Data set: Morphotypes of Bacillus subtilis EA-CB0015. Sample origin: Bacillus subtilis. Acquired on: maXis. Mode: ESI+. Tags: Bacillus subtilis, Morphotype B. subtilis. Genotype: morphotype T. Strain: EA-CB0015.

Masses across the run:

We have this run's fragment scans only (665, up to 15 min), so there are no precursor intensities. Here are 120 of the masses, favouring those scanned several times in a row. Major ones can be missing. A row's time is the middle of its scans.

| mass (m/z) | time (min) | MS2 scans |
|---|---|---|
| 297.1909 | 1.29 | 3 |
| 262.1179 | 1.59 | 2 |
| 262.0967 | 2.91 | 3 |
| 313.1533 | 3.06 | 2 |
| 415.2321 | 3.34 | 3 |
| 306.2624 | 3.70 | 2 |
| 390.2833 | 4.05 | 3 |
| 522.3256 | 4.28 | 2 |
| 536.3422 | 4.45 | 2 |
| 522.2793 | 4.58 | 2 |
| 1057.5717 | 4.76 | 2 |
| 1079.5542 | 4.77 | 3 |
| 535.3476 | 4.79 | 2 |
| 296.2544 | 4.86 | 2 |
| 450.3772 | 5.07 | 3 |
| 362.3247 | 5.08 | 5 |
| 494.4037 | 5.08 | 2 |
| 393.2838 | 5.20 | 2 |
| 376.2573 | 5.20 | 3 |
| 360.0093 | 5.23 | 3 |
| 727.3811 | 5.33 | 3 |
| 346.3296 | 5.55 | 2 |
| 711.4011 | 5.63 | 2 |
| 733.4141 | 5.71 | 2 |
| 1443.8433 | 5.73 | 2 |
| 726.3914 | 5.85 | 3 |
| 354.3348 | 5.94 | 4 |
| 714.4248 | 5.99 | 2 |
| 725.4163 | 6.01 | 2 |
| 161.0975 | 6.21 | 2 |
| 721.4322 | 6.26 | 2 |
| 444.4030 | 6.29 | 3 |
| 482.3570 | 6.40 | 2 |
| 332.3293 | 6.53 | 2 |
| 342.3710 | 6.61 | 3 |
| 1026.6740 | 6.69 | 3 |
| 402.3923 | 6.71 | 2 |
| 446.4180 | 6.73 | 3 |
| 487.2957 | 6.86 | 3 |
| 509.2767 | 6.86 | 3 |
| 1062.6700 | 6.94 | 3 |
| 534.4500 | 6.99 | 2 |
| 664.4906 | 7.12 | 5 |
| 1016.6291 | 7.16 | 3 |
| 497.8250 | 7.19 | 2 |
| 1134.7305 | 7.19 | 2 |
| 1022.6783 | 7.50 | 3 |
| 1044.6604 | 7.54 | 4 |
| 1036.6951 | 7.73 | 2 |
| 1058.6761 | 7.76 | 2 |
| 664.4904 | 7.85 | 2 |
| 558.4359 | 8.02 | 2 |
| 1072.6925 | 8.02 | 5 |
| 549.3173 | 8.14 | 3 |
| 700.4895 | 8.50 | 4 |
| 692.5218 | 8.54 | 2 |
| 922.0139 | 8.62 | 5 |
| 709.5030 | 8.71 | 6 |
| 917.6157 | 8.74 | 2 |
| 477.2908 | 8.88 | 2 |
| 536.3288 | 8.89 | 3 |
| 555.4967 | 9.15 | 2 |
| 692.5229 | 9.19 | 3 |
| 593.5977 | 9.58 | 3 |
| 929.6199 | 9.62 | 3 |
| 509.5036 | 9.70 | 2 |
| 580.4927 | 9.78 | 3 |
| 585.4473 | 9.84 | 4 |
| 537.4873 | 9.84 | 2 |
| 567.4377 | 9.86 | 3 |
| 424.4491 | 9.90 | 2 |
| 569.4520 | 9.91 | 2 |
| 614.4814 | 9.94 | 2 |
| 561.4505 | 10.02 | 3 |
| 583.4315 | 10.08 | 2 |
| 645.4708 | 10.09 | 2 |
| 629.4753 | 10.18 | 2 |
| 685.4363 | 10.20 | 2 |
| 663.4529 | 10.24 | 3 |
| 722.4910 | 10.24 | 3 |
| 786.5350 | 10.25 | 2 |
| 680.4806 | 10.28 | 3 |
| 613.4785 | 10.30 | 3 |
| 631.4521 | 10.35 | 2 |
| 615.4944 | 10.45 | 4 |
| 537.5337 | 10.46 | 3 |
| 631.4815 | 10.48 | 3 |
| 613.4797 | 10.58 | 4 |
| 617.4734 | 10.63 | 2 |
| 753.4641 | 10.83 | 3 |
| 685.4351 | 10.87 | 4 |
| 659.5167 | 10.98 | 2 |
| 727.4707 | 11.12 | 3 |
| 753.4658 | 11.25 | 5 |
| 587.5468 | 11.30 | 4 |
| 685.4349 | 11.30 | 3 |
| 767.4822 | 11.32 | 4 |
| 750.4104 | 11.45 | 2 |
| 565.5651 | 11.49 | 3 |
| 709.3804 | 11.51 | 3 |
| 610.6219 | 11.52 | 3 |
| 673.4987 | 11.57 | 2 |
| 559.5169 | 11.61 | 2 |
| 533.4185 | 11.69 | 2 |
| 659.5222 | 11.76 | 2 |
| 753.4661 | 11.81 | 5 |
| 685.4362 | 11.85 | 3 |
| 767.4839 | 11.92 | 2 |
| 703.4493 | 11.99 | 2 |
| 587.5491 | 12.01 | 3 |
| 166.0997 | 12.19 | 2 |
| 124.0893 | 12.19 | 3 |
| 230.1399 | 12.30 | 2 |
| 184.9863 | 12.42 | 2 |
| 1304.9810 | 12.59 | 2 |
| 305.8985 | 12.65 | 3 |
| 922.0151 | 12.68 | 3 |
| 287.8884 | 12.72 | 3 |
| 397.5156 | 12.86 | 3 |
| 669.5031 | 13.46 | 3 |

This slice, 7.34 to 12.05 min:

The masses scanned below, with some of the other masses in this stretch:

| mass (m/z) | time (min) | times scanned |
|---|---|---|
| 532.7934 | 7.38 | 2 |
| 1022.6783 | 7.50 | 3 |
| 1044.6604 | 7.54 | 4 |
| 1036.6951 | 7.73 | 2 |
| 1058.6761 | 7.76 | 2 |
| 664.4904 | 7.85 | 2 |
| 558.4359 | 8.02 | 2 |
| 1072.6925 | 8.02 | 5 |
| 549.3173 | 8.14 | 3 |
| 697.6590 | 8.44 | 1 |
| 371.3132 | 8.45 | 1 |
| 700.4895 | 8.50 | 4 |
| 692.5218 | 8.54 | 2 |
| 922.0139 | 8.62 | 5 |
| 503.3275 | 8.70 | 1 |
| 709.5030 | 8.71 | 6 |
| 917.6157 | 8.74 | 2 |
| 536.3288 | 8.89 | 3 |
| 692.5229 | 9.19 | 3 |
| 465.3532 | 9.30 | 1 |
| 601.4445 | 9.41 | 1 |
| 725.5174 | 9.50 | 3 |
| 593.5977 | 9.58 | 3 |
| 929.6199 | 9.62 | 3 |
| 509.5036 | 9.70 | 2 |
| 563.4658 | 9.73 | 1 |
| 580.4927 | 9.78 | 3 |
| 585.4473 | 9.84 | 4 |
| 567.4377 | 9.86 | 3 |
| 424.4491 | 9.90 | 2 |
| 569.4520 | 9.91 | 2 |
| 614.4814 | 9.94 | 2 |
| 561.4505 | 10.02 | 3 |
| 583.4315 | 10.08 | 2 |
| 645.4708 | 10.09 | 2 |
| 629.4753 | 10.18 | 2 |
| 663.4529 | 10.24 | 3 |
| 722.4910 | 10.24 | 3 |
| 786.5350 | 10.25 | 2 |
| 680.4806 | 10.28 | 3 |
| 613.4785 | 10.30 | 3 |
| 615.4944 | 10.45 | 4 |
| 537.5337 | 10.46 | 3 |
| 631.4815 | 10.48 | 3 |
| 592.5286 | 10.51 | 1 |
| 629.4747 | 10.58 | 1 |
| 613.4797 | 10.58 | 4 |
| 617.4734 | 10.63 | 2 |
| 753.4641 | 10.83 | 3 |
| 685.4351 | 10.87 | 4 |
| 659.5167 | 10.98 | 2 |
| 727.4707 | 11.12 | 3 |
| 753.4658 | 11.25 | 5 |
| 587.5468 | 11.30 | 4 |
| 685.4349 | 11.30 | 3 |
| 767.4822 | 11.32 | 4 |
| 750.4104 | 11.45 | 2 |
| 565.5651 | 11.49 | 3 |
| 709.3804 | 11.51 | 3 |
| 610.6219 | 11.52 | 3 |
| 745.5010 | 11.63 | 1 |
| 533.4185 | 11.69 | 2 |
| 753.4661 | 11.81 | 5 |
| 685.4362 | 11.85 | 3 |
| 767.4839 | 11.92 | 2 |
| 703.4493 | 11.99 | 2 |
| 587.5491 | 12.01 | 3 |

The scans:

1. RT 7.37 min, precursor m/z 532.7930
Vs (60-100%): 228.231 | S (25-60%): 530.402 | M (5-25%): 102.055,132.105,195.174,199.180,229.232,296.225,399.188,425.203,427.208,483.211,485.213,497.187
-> Small ions: 102.055 C4H8NO2+.

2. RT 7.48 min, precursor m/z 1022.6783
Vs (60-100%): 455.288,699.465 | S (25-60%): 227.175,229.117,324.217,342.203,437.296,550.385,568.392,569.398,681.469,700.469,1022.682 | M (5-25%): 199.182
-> [M+H]+ of C52H91N7O13; a weak lead is [Leu4]Surfactin, CC(C)CCCCCCCC1CC(=O)NC(CCC(=O)O)C(=O)NC(CC(C)C)C(=O)NC(CC(C)C)C(=O)NC(CC(C)C)C(=O)NC(CC(=O)O)C(=O)NC(CC(C)C)C(=O)NC(CC(C)C)C(=O)O1 or something close to it. Estimated probability 0.52. Likely class: Peptidomimetics.
Fragment ions: 199.182 C11H23N2O+; 227.175 C12H23N2O2+; 1022.682 C52H92N7O13+ precursor

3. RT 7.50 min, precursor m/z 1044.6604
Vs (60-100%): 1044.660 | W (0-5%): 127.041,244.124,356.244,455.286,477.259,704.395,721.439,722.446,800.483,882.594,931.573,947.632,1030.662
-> Appears at about the same time as scan 2, and the two masses fit one molecule, C52H91N7O13, as [M+H]+ there and [M+Na]+ here. Going by this scan only: Likely Surfactin B, CC(C)CCCCCCCCC1CC(=O)NC(CCC(=O)O)C(=O)NC(CC(C)C)C(=O)NC(CC(C)C)C(=O)NC(C(C)C)C(=O)NC(CC(=O)O)C(=O)NC(CC(C)C)C(=O)NC(CC(C)C)C(=O)O1 or a close isomer (C52H91N7O13, [M+Na]+). Estimated probability 0.86. Likely class: Peptidomimetics. A better scan would help confirm this.
Structure candidates for C52H91N7O13 [M+Na]+, most likely first: Surfactin B, CC(C)CCCCCCCCC1CC(=O)NC(CCC(=O)O)C(=O)NC(CC(C)C)C(=O)NC(CC(C)C)C(=O)NC(C(C)C)C(=O)NC(CC(=O)O)C(=O)NC(CC(C)C)C(=O)NC(CC(C)C)C(=O)O1: 0.22; Surfactin, CCCCCCCCCCCC1CC(=O)NC(CCC(=O)O)C(=O)NC(CC(C)C)C(=O)NC(CC(C)C)C(=O)NC(C(C)C)C(=O)NC(CC(=O)O)C(=O)NC(CC(C)C)C(=O)NC(CC(C)C)C(=O)O1: 0.08; [Leu4]Surfactin, CC(C)CCCCCCCC1CC(=O)NC(CCC(=O)O)C(=O)NC(CC(C)C)C(=O)NC(CC(C)C)C(=O)NC(CC(C)C)C(=O)NC(CC(=O)O)C(=O)NC(CC(C)C)C(=O)NC(CC(C)C)C(=O)O1: 0.04; not listed: 0.66
Fragment ions: 127.041 C6H7O3+; 244.124 C5H18N5O6+; 1044.660 C52H91N7NaO13+ precursor

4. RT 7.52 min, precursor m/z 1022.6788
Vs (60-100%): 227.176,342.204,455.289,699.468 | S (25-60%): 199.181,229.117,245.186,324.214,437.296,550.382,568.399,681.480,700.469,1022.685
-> Comes out with scan 3, and the two masses fit one molecule, C52H91N7O13, as [M+Na]+ there and [M+H]+ here. Going by this scan only: [M+H]+ of C52H91N7O13; a weak lead is [Leu4]Surfactin, CC(C)CCCCCCCC1CC(=O)NC(CCC(=O)O)C(=O)NC(CC(C)C)C(=O)NC(CC(C)C)C(=O)NC(CC(C)C)C(=O)NC(CC(=O)O)C(=O)NC(CC(C)C)C(=O)NC(CC(C)C)C(=O)O1 or something close to it. Estimated probability 0.52. Likely class: Peptidomimetics.
Fragment ions: 199.181 C11H23N2O+; 227.176 C12H23N2O2+; 245.186 C12H25N2O3+; 1022.685 C52H92N7O13+ precursor

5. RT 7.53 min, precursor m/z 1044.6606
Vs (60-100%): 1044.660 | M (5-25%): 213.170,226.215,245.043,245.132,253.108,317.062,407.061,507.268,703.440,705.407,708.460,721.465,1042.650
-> Comes out with scan 2, and together they fit one molecule, C52H91N7O13, as [M+H]+ there and [M+Na]+ here. From this scan alone: Likely Surfactin B, CC(C)CCCCCCCCC1CC(=O)NC(CCC(=O)O)C(=O)NC(CC(C)C)C(=O)NC(CC(C)C)C(=O)NC(C(C)C)C(=O)NC(CC(=O)O)C(=O)NC(CC(C)C)C(=O)NC(CC(C)C)C(=O)O1 or a close isomer (C52H91N7O13, [M+Na]+). Estimated probability 0.85. Likely class: Peptidomimetics. A better scan would help confirm this.
Structure candidates for C52H91N7O13 [M+Na]+, most likely first: Surfactin B, CC(C)CCCCCCCCC1CC(=O)NC(CCC(=O)O)C(=O)NC(CC(C)C)C(=O)NC(CC(C)C)C(=O)NC(C(C)C)C(=O)NC(CC(=O)O)C(=O)NC(CC(C)C)C(=O)NC(CC(C)C)C(=O)O1: 0.22; Surfactin, CCCCCCCCCCCC1CC(=O)NC(CCC(=O)O)C(=O)NC(CC(C)C)C(=O)NC(CC(C)C)C(=O)NC(C(C)C)C(=O)NC(CC(=O)O)C(=O)NC(CC(C)C)C(=O)NC(CC(C)C)C(=O)O1: 0.08; [Leu4]Surfactin, CC(C)CCCCCCCC1CC(=O)NC(CCC(=O)O)C(=O)NC(CC(C)C)C(=O)NC(CC(C)C)C(=O)NC(CC(C)C)C(=O)NC(CC(=O)O)C(=O)NC(CC(C)C)C(=O)NC(CC(C)C)C(=O)O1: 0.04; not listed: 0.66

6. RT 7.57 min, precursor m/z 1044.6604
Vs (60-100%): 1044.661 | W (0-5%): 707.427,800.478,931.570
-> Elutes with scan 2, and together they fit one molecule, C52H91N7O13, as [M+H]+ there and [M+Na]+ here. That would make the ion C52H91N7NaO13+.
Structure candidates for C52H91N7O13 [M+Na]+, most likely first: CCC(C)C1NC(=O)C(CC(C)C)NC(=O)C(CC(=O)O)NC(=O)C(C(C)C)NC(=O)C(CC(C)C)NC(=O)C(CC(C)C)NC(=O)C(CCC(=O)O)NC(=O)CC(CCCCCCCCC(C)C)OC1=O: 0.06; Surfactin B, CC(C)CCCCCCCCC1CC(=O)NC(CCC(=O)O)C(=O)NC(CC(C)C)C(=O)NC(CC(C)C)C(=O)NC(C(C)C)C(=O)NC(CC(=O)O)C(=O)NC(CC(C)C)C(=O)NC(CC(C)C)C(=O)O1: 0.05; Surfactin, CCCCCCCCCCCC1CC(=O)NC(CCC(=O)O)C(=O)NC(CC(C)C)C(=O)NC(CC(C)C)C(=O)NC(C(C)C)C(=O)NC(CC(=O)O)C(=O)NC(CC(C)C)C(=O)NC(CC(C)C)C(=O)O1: 0.03; not listed: 0.86

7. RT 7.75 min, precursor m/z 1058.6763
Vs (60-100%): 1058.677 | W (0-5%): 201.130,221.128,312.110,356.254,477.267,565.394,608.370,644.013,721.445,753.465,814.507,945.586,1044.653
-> Ion formula probably C53H93N7NaO13+. Estimated probability 0.69. Likely class: Peptidomimetics.
Structure candidates for C53H93N7O13 [M+Na]+, most likely first: Surfactin C, CC(C)CCCCCCCCCC1CC(O)=NC(CCC(=O)O)C(O)=NC(CC(C)C)C(O)=NC(CC(C)C)C(O)=NC(C(C)C)C(O)=NC(CC(=O)O)C(O)=NC(CC(C)C)C(O)=NC(CC(C)C)C(=O)O1: 0.12; not listed: 0.88
Fragment ions: 1044.653 C52H91N7NaO13+ loss of CH2; 1058.677 C53H93N7NaO13+ precursor

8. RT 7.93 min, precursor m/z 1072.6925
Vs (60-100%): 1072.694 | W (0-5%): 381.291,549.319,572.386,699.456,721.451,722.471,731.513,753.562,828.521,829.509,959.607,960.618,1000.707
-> Ion formula probably C54H95N7NaO13+. Estimated probability 0.53.

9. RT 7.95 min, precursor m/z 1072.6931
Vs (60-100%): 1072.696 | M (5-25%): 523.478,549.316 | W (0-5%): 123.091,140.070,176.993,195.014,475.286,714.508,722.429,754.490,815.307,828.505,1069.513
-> C54H95N7NaO13+; most likely C54H95N7O13 as [M+Na]+. No structure assigned. A better scan would help confirm this. Estimated probability 0.73.
Fragment ions: 123.091 C7H11N2+; 1072.696 C54H95N7NaO13+ precursor

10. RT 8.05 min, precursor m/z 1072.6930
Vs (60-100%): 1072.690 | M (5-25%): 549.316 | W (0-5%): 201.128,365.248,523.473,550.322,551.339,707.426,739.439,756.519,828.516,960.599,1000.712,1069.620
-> C54H95N7NaO13+; most likely C54H95N7O13 as [M+Na]+. No structure assigned. A better scan would help confirm this. Estimated probability 0.72.
Fragment ions: 201.128 C14H17O+; 1072.690 C54H95N7NaO13+ precursor

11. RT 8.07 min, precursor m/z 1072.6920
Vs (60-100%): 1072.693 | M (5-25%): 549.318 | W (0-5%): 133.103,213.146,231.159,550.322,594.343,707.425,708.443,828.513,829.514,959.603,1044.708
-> Ion formula probably C54H95N7NaO13+.

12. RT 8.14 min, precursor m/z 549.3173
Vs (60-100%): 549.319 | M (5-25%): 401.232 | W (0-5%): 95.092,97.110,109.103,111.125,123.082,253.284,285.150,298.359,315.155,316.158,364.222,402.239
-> Ion formula probably C32H46NaO6+. Another ion of the same compound would help confirm this. Estimated probability 0.70.
Fragment ions: 285.150 C18H21O3+; 315.155 C17H24NaO4+; 549.319 C32H46NaO6+ precursor

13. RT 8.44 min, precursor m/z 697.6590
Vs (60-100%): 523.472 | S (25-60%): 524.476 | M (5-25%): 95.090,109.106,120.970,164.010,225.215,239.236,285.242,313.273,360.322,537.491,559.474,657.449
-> The ion is C44H86N2NaO2+. A better scan would help confirm this. Estimated probability 0.96.
Fragment ions: 239.236 C16H31O+; 360.322 C22H43NNaO+

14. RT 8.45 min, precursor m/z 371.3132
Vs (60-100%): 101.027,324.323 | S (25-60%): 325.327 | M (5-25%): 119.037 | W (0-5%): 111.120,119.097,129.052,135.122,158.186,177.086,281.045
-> Ion formula probably C22H43O4+. Another ion of the same compound would help confirm this. Much of the strong signal is not assigned to this ion.

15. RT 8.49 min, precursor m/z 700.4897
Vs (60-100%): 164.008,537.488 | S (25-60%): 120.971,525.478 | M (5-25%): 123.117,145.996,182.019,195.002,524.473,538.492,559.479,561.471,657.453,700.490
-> Likely the lipid PE 31:0 (C36H72NO8P, [M+Na]+). Estimated probability 0.75.
Fragment ions: 123.117 C9H15+; 164.008 C2H8NNaO4P+; 182.019 C2H10NNaO5P+; 195.002 C3H9NaO6P+; 657.453 C34H67NaO8P+ loss of C2H5N; 700.490 C36H72NNaO8P+ precursor

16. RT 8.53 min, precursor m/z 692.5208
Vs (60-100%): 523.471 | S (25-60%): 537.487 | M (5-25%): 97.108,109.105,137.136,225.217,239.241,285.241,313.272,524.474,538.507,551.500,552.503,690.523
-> Likely the lipid PE 32:0 (C37H74NO8P, [M+H]+). Estimated probability 0.71.
Fragment ions: 313.272 C19H37O3+; 523.471 C33H63O4+; 537.487 C34H65O4+; 552.503 C34H66NO4+

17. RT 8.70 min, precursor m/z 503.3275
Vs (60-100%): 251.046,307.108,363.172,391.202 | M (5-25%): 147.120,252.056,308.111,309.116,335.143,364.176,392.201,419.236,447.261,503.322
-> [M+H]+ of C30H47O4P; best candidate, uncertain: bis(2,4-ditert-butylphenyl) ethyl phosphate, CCOP(=O)(Oc1ccc(C(C)(C)C)cc1C(C)(C)C)Oc1ccc(C(C)(C)C)cc1C(C)(C)C. Estimated probability 0.60. Likely class: Organic phosphoric acids and derivatives. A better scan would help confirm this.
Structure candidates for C30H47O4P [M+H]+, most likely first: bis(2,4-ditert-butylphenyl) ethyl phosphate, CCOP(=O)(Oc1ccc(C(C)(C)C)cc1C(C)(C)C)Oc1ccc(C(C)(C)C)cc1C(C)(C)C: 0.60; not listed: 0.40
Fragment ions: 251.046 C12H12O4P+; 307.108 C16H20O4P+; 335.143 C18H24O4P+; 363.172 C20H28O4P+; 391.202 C22H32O4P+; 419.236 C24H36O4P+ loss of C6H12

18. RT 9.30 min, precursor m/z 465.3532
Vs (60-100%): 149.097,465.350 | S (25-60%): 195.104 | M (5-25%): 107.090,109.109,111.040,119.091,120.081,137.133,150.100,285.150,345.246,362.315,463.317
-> Small ions: 137.133 C10H17+, 120.081 C8H10N+.

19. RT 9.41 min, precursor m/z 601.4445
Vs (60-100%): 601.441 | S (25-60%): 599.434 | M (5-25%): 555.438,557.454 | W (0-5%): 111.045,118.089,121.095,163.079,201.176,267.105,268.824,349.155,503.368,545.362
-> Losses from the precursor: CO2 to 557.454, CH2O2 to 555.438.

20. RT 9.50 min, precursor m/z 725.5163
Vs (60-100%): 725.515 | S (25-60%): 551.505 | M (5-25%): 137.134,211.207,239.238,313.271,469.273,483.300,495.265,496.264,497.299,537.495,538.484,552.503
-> Small ions: 137.134 C10H17+.

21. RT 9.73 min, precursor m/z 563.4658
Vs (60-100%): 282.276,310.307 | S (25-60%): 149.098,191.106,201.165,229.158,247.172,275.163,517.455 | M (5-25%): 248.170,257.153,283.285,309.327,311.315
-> The ion is C35H63O5+. A better scan would help confirm this.

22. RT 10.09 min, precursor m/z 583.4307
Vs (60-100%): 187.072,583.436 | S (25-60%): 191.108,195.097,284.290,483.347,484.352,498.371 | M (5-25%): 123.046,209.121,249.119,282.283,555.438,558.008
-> Ion formula probably C35H60NaO5+. Another ion of the same compound would help confirm this.

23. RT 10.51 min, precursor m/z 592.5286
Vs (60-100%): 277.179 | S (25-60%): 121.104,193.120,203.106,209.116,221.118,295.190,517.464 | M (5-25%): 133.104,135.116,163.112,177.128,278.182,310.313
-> Ion formula probably C37H70NO4+. Estimated probability 0.55.
Fragment ions: 135.116 C10H15+; 163.112 C11H15O+; 177.128 C12H17O+; 203.106 C13H15O2+; 209.116 C12H17O3+; 221.118 C13H17O3+; 277.179 C17H25O3+; 295.190 C17H27O4+; 310.313 C20H40NO+; 517.464 C34H61O3+ loss of C3H9NO

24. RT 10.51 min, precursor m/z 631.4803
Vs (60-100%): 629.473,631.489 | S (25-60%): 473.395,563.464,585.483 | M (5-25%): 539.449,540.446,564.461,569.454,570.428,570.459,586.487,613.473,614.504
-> Losses from the precursor: H2O to 613.473. Tentative formulas, best first: C34H68N2O6P+ 0.33.

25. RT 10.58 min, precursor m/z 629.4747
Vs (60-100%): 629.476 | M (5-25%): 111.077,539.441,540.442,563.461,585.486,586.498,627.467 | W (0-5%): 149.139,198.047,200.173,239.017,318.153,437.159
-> Losses from the precursor: CO2 to 585.486. Small ions: 149.139 C5H17N4O+.

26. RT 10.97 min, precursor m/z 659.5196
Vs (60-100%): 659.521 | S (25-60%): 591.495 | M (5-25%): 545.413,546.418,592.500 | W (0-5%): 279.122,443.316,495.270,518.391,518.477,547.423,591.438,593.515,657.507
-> Tentative formulas, best first: C36H71N2O8+ 0.09.

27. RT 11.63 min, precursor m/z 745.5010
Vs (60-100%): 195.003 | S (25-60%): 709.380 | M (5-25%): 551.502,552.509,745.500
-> C38H75NaO10P+; most likely C38H75O10P as [M+Na]+. No structure assigned. Estimated probability 0.81. Likely class: Glycerophospholipids.
Fragment ions: 195.003 C3H9NaO6P+; 745.500 C38H75NaO10P+ precursor

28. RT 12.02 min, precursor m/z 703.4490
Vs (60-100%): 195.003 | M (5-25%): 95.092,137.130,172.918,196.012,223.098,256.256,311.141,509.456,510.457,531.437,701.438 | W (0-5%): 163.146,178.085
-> Ion formula probably C35H69NaO10P+. Estimated probability 0.65. Likely class: Glycerophospholipids.
Fragment ions: 195.003 C3H9NaO6P+; 223.098 C12H15O4+

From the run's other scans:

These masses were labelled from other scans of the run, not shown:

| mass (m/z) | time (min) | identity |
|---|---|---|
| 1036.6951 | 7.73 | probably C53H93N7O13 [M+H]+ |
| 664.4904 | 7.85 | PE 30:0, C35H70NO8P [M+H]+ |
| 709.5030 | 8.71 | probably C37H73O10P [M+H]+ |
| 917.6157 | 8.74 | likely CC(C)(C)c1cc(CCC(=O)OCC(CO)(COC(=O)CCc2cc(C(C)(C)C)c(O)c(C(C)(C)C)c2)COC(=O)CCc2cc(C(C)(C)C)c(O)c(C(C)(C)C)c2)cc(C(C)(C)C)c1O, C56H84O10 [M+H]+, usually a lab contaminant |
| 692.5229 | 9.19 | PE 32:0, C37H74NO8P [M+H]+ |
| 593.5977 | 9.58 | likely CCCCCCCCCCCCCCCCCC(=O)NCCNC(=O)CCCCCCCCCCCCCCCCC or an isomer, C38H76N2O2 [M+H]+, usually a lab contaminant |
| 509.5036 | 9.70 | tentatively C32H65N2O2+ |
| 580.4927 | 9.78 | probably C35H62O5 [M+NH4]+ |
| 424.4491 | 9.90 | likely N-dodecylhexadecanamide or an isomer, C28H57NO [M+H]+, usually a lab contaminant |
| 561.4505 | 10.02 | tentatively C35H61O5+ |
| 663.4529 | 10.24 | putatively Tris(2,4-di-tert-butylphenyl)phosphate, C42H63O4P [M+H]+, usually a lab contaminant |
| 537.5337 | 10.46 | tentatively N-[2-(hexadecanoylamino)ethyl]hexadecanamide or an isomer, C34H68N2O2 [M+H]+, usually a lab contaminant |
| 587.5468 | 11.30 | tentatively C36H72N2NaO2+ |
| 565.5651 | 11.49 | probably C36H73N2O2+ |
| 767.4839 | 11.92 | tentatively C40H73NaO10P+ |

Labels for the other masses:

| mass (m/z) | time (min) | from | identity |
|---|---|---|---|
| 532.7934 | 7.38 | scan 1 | no label |
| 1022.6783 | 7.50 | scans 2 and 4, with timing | tentatively [Leu4]Surfactin or an isomer, C52H91N7O13 [M+H]+, though it may just be [M+H]+ of the molecule that gives 1044.6604 (likely Surfactin B or an isomer) |
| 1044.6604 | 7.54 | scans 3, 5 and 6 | likely Surfactin B or an isomer, C52H91N7O13 [M+Na]+ |
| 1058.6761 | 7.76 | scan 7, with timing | probably [M+Na]+ of the molecule that gives 1036.6951 (C53H93N7O13) |
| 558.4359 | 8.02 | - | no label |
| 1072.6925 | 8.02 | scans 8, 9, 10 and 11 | probably C54H95N7O13 [M+Na]+ |
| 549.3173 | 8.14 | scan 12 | tentatively C32H46NaO6+ |
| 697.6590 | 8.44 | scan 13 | probably C44H86N2NaO2+ |
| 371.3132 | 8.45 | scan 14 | tentatively C22H43O4+ (the spectrum may be mixed) |
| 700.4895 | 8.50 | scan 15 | likely PE 31:0, C36H72NO8P [M+Na]+ |
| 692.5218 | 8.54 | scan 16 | likely PE 32:0, C37H74NO8P [M+H]+ |
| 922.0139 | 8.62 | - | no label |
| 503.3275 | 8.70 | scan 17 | tentatively bis(2,4-ditert-butylphenyl) ethyl phosphate, C30H47O4P [M+H]+, usually a lab contaminant |
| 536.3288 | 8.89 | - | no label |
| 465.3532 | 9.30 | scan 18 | no label |
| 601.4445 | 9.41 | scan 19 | no label |
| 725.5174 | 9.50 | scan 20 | no label |
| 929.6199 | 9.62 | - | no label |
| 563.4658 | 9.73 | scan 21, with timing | probably [M+H]+ of the molecule that gives 580.4927 (C35H62O5) |
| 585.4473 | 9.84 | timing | probably [M+Na]+ of the molecule that gives 580.4927 (C35H62O5) |
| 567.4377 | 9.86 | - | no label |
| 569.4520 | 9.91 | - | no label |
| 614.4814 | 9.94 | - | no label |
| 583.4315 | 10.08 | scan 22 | tentatively C35H60NaO5+ |
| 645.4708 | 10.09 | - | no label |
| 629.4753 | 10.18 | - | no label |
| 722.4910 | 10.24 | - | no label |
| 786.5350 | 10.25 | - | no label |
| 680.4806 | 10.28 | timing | probably [M+NH4]+ of the molecule that gives 663.4529 (putatively Tris(2,4-di-tert-butylphenyl)phosphate), usually a lab contaminant |
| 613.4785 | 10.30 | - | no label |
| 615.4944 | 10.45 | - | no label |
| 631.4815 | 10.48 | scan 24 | no label |
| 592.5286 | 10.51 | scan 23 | tentatively C37H70NO4+ |
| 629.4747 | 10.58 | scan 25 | no label |
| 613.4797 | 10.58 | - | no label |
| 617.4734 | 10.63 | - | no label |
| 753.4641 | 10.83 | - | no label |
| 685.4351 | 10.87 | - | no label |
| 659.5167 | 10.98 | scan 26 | no label |
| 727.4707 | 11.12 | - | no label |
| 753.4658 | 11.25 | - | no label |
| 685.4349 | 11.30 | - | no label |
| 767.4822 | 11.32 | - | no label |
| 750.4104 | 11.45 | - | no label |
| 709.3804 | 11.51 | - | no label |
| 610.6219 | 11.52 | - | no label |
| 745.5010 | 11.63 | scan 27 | probably C38H75O10P [M+Na]+ |
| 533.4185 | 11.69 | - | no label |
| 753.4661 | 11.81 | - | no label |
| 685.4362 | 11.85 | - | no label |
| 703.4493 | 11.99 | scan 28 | tentatively C35H69NaO10P+ |
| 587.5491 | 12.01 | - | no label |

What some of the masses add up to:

- At 7.73 min, 2 masses probably come from one molecule, C53H93N7O13: 1036.6951 [M+H]+ and 1058.6761 [M+Na]+.
- At 9.78 min, 3 masses probably come from one molecule, C35H62O5: 580.4927 [M+NH4]+, 563.4658 [M+H]+ and 585.4473 [M+Na]+.
- At 10.24 min, 2 masses probably come from one molecule, putatively Tris(2,4-di-tert-butylphenyl)phosphate (C42H63O4P), usually a lab contaminant: 663.4529 [M+H]+ and 680.4806 [M+NH4]+.